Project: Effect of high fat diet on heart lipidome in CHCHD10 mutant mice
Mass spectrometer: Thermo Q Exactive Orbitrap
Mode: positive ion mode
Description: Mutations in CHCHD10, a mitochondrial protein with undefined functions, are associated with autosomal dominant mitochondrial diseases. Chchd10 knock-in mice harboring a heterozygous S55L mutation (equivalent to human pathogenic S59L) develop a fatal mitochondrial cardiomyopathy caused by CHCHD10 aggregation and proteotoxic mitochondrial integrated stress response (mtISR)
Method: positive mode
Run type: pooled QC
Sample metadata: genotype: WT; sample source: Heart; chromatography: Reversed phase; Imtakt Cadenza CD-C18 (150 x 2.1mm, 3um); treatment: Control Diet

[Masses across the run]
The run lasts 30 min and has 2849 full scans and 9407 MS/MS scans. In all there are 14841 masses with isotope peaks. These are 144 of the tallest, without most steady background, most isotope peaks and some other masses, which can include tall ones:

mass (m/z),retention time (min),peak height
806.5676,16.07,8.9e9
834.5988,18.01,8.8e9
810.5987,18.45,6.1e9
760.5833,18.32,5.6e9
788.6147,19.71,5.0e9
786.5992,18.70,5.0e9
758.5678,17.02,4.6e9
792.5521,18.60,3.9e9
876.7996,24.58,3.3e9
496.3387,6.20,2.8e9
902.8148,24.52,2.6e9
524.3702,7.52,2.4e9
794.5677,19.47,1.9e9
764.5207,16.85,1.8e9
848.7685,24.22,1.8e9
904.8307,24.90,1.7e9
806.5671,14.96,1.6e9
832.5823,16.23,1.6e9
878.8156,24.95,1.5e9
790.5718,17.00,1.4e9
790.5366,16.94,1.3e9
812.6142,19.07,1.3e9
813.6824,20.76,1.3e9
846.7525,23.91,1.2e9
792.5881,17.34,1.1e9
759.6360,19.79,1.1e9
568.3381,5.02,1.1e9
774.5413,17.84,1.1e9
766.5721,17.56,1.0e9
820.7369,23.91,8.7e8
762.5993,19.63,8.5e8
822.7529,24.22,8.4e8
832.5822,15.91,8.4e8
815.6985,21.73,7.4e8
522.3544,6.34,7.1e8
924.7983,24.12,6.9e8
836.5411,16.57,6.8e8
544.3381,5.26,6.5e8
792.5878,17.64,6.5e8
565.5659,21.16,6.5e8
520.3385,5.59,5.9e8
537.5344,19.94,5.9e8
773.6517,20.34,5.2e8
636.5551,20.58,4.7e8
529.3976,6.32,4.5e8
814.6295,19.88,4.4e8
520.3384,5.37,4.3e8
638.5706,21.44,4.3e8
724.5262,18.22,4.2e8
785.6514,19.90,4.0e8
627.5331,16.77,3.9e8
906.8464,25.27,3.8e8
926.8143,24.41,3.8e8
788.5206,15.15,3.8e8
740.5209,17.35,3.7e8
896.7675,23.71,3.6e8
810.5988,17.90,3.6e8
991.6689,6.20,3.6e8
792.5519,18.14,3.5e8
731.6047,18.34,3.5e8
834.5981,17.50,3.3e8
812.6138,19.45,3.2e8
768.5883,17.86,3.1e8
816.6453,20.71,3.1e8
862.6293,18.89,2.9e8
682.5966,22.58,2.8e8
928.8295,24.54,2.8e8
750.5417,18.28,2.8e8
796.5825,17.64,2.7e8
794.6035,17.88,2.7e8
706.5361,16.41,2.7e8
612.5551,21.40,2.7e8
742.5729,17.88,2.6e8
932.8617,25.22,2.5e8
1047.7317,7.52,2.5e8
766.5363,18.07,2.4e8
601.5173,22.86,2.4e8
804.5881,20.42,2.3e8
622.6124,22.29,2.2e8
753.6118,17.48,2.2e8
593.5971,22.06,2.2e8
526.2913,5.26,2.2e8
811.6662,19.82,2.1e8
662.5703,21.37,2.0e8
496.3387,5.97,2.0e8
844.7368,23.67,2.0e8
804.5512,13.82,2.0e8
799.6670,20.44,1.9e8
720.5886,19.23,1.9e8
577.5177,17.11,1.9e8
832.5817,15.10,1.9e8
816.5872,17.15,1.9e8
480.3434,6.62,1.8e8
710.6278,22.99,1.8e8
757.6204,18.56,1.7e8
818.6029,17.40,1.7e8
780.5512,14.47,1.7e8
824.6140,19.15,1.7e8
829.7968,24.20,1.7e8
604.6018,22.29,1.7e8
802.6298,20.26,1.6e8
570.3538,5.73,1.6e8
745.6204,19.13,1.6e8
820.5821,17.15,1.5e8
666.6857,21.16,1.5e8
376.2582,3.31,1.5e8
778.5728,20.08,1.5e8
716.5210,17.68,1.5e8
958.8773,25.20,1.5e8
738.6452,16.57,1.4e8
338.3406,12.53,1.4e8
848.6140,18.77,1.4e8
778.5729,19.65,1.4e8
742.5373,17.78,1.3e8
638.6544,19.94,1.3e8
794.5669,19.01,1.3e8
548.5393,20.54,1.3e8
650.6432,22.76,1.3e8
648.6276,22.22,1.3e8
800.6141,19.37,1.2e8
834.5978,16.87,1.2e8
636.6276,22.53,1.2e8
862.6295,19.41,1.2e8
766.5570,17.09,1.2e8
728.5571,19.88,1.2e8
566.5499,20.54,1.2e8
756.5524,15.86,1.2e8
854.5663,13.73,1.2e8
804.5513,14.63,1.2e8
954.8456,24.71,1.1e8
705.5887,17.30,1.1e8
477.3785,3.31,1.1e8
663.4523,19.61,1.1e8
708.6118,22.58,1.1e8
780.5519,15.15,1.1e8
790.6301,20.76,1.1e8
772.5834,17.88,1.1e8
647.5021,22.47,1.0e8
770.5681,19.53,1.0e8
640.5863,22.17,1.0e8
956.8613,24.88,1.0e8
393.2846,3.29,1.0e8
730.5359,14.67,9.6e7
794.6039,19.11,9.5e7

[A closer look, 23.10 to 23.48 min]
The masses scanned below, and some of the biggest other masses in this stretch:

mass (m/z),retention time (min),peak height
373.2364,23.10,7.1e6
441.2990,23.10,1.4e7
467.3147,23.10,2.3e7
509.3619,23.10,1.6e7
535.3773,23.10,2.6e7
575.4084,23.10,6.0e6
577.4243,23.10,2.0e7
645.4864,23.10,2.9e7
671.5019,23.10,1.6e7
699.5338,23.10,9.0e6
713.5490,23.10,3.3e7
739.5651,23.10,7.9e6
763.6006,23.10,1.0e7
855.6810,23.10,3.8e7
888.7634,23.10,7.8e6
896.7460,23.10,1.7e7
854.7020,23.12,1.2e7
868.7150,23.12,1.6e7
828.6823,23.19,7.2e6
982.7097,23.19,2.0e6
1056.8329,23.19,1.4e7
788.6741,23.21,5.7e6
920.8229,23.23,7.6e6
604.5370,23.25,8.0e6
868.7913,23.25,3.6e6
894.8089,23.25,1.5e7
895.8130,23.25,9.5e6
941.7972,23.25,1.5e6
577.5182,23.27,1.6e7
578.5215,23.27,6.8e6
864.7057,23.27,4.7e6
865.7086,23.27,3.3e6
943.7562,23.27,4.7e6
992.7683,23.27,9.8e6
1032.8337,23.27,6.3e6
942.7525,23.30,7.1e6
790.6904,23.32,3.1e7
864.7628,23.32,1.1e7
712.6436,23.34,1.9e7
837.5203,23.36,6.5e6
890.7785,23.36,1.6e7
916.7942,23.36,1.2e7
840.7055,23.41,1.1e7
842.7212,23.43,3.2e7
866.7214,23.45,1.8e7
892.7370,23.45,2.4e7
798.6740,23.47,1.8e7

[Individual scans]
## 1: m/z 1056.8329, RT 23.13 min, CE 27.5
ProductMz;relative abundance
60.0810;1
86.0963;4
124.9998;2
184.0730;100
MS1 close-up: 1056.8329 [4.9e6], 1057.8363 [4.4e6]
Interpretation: Likely formula C64H114NO8P ([M+H]+, ion C64H115NO8P+). (p = 0.86)

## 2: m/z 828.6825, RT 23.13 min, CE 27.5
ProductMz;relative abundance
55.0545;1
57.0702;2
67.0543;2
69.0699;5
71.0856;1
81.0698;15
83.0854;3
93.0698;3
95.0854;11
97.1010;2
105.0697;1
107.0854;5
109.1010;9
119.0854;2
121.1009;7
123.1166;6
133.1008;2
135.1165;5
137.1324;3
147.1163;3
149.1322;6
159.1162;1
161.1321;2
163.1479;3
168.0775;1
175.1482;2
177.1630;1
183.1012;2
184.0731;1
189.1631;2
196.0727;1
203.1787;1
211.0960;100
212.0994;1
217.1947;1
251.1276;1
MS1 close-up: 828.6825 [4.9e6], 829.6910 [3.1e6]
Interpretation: Tentative composition C55H90NO4+. (p = 0.52)

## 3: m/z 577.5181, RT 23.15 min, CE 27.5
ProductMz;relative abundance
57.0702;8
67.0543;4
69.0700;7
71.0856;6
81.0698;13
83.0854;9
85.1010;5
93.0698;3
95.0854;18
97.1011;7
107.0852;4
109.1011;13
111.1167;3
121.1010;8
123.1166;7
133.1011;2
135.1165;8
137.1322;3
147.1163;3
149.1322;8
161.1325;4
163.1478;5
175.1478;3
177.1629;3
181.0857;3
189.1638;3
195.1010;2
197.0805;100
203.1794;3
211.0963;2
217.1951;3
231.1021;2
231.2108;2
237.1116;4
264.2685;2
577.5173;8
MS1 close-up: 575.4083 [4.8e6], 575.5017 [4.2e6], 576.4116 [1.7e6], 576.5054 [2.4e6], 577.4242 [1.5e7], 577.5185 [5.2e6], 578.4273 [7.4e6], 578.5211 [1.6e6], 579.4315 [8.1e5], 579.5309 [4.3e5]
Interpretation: Tentative composition C37H69O4+. (p = 0.53) The spectrum may be mixed.

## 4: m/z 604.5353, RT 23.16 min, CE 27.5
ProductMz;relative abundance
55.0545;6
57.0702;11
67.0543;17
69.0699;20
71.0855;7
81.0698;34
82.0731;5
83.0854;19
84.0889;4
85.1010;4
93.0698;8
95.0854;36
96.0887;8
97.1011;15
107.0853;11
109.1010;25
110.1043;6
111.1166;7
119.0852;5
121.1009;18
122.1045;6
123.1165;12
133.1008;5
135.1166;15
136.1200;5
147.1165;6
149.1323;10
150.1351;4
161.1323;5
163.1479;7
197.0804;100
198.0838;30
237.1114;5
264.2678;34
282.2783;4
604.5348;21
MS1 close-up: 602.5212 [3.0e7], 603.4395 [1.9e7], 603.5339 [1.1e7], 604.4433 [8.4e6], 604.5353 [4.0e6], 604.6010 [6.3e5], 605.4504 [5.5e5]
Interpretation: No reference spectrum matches. Formula: undetermined. By mass alone: 109.1010 C8H13+, 95.0854 C7H11+, 83.0854 C6H11+, 81.0698 C6H9+, 69.0699 C5H9+. The spectrum may be mixed.

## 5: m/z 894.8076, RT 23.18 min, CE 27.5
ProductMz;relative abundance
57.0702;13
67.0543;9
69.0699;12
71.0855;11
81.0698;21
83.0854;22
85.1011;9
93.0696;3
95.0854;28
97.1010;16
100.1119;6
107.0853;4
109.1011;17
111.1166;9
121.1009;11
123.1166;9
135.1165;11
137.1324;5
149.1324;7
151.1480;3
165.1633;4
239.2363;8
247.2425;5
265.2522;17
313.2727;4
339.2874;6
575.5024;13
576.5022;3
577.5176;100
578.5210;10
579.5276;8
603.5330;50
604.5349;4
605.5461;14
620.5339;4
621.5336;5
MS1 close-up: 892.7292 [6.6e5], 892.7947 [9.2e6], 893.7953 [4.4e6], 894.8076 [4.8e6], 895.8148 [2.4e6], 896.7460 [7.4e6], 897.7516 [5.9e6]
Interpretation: Likely formula C55H104O7 ([M+NH4]+, ion C55H108NO7+). (p = 0.90) Class: Glycerolipids.

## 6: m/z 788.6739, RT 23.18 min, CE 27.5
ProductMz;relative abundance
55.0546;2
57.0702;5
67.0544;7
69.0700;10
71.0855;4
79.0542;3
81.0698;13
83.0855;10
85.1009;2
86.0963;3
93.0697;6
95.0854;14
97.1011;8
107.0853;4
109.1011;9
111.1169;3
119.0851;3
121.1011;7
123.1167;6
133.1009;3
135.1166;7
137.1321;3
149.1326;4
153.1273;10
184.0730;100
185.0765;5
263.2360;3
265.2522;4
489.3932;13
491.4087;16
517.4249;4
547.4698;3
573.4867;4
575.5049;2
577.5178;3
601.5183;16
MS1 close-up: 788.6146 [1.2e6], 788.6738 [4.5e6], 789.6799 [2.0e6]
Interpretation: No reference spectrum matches. Formula: undetermined. By mass alone: 153.1273 C10H17O+, 95.0854 C7H11+, 83.0855 C6H11+, 81.0698 C6H9+, 69.0700 C5H9+.

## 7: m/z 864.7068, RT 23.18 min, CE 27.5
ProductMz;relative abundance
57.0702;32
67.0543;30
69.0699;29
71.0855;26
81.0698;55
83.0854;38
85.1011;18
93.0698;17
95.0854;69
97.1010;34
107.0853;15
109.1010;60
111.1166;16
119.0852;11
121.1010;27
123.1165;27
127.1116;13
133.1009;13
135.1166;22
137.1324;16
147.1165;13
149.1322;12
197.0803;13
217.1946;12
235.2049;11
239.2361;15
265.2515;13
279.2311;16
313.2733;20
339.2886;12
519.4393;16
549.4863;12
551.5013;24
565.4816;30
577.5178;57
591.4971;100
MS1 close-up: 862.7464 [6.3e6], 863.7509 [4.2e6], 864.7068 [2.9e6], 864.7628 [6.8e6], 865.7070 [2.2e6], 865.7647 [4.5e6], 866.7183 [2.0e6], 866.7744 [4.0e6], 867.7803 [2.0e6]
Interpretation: Tentative composition C55H94NO6+. The spectrum may be mixed.

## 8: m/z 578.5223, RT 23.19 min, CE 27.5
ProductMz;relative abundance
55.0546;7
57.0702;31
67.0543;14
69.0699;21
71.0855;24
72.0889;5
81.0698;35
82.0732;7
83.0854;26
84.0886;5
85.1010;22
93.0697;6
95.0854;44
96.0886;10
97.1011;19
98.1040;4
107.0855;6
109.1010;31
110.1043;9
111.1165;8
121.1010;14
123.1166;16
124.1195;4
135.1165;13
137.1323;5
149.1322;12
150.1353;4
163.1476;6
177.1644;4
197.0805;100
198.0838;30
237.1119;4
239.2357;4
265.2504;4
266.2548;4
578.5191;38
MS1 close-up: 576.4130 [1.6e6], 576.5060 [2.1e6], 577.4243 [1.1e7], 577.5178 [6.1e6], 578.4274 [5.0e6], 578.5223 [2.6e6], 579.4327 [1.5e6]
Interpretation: Tentative composition C37H69O4+. The spectrum may be mixed.

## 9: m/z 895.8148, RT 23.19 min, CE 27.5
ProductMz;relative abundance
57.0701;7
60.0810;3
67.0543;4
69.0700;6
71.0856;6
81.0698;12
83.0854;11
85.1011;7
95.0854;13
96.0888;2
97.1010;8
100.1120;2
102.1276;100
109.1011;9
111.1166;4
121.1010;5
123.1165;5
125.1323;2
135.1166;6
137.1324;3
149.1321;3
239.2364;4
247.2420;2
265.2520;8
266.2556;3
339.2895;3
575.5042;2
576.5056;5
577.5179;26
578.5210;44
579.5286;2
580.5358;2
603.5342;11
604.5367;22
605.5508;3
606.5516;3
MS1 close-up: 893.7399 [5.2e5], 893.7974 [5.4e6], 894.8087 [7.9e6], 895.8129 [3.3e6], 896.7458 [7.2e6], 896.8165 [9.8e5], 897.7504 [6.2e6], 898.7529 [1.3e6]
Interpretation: Tentative composition C55H108NO7+. (p = 0.90) Class: Glycerolipids. The selected precursor is its M+1 isotope peak.

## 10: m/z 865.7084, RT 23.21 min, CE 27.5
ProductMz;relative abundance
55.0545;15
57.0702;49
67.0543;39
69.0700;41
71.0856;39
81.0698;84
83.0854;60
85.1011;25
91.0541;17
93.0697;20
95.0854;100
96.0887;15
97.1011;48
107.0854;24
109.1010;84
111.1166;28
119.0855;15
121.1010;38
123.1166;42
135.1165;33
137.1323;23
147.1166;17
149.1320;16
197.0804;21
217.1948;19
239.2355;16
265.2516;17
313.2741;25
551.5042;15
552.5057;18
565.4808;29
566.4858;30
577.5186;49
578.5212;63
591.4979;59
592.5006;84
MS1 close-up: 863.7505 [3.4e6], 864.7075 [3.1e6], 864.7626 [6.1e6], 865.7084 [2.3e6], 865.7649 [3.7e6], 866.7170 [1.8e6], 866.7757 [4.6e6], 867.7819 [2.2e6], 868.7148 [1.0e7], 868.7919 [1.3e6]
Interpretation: Tentative composition C55H94NO6+. The spectrum may be mixed.

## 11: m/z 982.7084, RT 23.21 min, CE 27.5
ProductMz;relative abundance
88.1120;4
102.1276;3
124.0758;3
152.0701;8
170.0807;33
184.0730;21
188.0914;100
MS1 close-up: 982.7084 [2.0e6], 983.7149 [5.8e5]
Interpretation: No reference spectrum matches. Formula: undetermined. By mass alone: 170.0807 C8H12NO3+, 152.0701 C8H10NO2+.

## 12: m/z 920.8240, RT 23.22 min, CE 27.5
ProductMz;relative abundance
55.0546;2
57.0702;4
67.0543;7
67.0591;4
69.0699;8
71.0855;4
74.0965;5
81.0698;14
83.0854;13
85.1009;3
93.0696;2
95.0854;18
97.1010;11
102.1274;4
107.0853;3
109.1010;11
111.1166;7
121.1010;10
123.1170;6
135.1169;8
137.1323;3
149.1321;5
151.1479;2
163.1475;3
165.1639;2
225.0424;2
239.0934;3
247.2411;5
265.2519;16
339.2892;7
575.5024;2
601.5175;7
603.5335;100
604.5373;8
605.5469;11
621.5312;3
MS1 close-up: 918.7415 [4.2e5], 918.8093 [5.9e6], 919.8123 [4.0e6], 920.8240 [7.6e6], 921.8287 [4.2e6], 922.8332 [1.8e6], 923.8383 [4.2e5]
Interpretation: Tentative composition C57H110NO7+.

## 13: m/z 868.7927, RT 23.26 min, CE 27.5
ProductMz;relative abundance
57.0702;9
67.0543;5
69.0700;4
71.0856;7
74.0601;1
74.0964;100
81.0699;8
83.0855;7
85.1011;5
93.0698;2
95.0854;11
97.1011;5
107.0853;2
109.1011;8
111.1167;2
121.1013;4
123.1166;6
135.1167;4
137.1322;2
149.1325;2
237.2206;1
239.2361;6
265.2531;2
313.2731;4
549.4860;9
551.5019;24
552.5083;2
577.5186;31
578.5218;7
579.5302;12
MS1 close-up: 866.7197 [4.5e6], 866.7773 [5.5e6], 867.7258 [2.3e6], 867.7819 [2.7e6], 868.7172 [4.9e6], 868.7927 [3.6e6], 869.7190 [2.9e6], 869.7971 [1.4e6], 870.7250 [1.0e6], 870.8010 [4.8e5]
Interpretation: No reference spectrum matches. Formula: undetermined. By mass alone: 109.1011 C8H13+, 95.0854 C7H11+, 81.0699 C6H9+, 74.0964 C4H12N+, 57.0702 C4H9+. The spectrum may be mixed.

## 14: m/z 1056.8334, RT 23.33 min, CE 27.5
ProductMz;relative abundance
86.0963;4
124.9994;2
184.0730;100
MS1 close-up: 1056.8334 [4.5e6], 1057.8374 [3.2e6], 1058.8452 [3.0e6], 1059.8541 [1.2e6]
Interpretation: Likely formula C64H114NO8P ([M+H]+, ion C64H115NO8P+). (p = 0.86)

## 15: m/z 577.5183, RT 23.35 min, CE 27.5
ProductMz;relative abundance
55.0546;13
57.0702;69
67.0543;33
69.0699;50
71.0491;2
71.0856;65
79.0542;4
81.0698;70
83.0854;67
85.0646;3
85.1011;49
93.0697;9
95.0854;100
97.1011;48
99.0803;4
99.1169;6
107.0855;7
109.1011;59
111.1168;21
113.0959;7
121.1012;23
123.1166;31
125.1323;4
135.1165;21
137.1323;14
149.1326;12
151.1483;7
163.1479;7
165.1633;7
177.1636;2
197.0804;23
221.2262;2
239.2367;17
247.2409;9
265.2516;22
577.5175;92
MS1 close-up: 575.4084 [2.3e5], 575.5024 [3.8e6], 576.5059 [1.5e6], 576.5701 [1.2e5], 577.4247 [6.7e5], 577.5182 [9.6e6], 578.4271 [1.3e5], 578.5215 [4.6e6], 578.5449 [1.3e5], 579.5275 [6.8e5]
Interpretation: Ion formula C37H69O4+; adduct and structure open. (p = 1.00) Class: Glycerolipids.

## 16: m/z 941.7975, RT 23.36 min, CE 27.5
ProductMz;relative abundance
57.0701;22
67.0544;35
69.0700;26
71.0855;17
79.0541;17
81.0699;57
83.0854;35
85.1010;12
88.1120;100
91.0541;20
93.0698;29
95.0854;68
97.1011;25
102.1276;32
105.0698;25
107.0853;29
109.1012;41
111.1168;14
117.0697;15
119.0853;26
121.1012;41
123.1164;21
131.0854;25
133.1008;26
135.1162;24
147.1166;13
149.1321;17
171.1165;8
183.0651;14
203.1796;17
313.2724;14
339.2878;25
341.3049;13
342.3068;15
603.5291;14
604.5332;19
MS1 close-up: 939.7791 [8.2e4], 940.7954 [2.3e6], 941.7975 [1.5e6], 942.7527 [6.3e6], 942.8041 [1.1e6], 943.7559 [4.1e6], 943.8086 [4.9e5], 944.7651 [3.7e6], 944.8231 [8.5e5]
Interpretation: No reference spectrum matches. Formula: undetermined. By mass alone: 121.1012 C9H13+, 109.1012 C8H13+, 95.0854 C7H11+, 88.1120 C5H14N+, 81.0699 C6H9+.

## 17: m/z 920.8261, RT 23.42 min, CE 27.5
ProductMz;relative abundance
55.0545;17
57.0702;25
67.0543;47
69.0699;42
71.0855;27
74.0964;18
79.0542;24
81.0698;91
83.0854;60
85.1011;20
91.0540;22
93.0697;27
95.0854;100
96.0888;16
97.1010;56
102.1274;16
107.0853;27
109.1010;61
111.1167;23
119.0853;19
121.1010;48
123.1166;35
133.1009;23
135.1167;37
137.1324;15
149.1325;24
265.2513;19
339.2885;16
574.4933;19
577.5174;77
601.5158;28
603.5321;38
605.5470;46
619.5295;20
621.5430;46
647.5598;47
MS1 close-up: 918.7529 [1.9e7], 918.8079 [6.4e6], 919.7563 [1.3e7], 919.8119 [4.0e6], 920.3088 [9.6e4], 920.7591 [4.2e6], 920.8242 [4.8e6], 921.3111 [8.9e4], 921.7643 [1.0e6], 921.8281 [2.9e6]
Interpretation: Tentative composition C57H110NO7+.

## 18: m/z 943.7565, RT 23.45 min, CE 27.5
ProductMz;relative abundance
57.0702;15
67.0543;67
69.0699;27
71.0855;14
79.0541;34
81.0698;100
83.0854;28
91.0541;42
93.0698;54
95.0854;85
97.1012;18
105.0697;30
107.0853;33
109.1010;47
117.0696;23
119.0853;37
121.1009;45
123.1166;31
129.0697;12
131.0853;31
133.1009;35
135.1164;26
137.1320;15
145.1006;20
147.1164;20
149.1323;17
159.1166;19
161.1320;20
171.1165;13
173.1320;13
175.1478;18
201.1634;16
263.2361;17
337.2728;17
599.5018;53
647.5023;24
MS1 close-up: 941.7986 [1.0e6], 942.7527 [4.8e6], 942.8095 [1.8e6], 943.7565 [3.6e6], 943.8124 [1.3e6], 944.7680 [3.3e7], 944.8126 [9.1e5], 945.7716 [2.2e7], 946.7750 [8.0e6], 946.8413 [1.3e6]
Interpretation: Tentative composition C61H100NO6+.

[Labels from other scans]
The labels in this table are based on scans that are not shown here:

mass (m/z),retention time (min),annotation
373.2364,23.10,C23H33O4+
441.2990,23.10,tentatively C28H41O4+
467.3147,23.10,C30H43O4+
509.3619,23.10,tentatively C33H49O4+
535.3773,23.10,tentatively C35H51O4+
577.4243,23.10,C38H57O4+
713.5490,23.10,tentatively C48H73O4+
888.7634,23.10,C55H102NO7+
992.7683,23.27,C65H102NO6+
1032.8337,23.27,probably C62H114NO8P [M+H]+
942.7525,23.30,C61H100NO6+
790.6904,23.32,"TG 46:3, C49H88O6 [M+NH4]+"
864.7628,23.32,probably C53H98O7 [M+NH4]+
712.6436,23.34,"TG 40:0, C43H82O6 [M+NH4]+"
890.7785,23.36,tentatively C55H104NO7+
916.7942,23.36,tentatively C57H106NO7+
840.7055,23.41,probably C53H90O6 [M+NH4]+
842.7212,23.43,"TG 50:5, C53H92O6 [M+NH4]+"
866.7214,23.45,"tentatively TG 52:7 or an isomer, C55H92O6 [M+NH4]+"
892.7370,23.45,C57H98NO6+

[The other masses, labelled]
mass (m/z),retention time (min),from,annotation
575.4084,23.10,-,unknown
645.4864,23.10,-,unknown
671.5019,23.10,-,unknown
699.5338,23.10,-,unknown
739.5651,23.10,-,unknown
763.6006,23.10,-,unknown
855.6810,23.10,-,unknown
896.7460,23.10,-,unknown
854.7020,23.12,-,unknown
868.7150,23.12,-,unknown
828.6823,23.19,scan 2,tentatively C55H90NO4+
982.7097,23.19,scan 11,unknown
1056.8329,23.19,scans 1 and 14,probably C64H114NO8P [M+H]+
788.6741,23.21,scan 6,unknown
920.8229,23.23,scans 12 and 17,tentatively C57H110NO7+
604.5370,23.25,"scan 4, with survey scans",probably an isotope peak of 603.5338
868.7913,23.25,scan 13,unknown
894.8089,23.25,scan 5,probably C55H104O7 [M+NH4]+
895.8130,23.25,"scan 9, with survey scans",probably an isotope peak of 894.8089
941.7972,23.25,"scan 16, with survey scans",probably an isotope peak of 940.7933
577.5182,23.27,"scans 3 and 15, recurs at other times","tentatively C37H69O4+ (the spectrum may be mixed) (perhaps background, or a peak's tail)"
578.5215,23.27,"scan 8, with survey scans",probably an isotope peak of 577.5182
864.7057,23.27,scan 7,tentatively C55H94NO6+ (the spectrum may be mixed)
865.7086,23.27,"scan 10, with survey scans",probably an isotope peak of 864.7057
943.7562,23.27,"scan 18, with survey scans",probably an isotope peak of 942.7525
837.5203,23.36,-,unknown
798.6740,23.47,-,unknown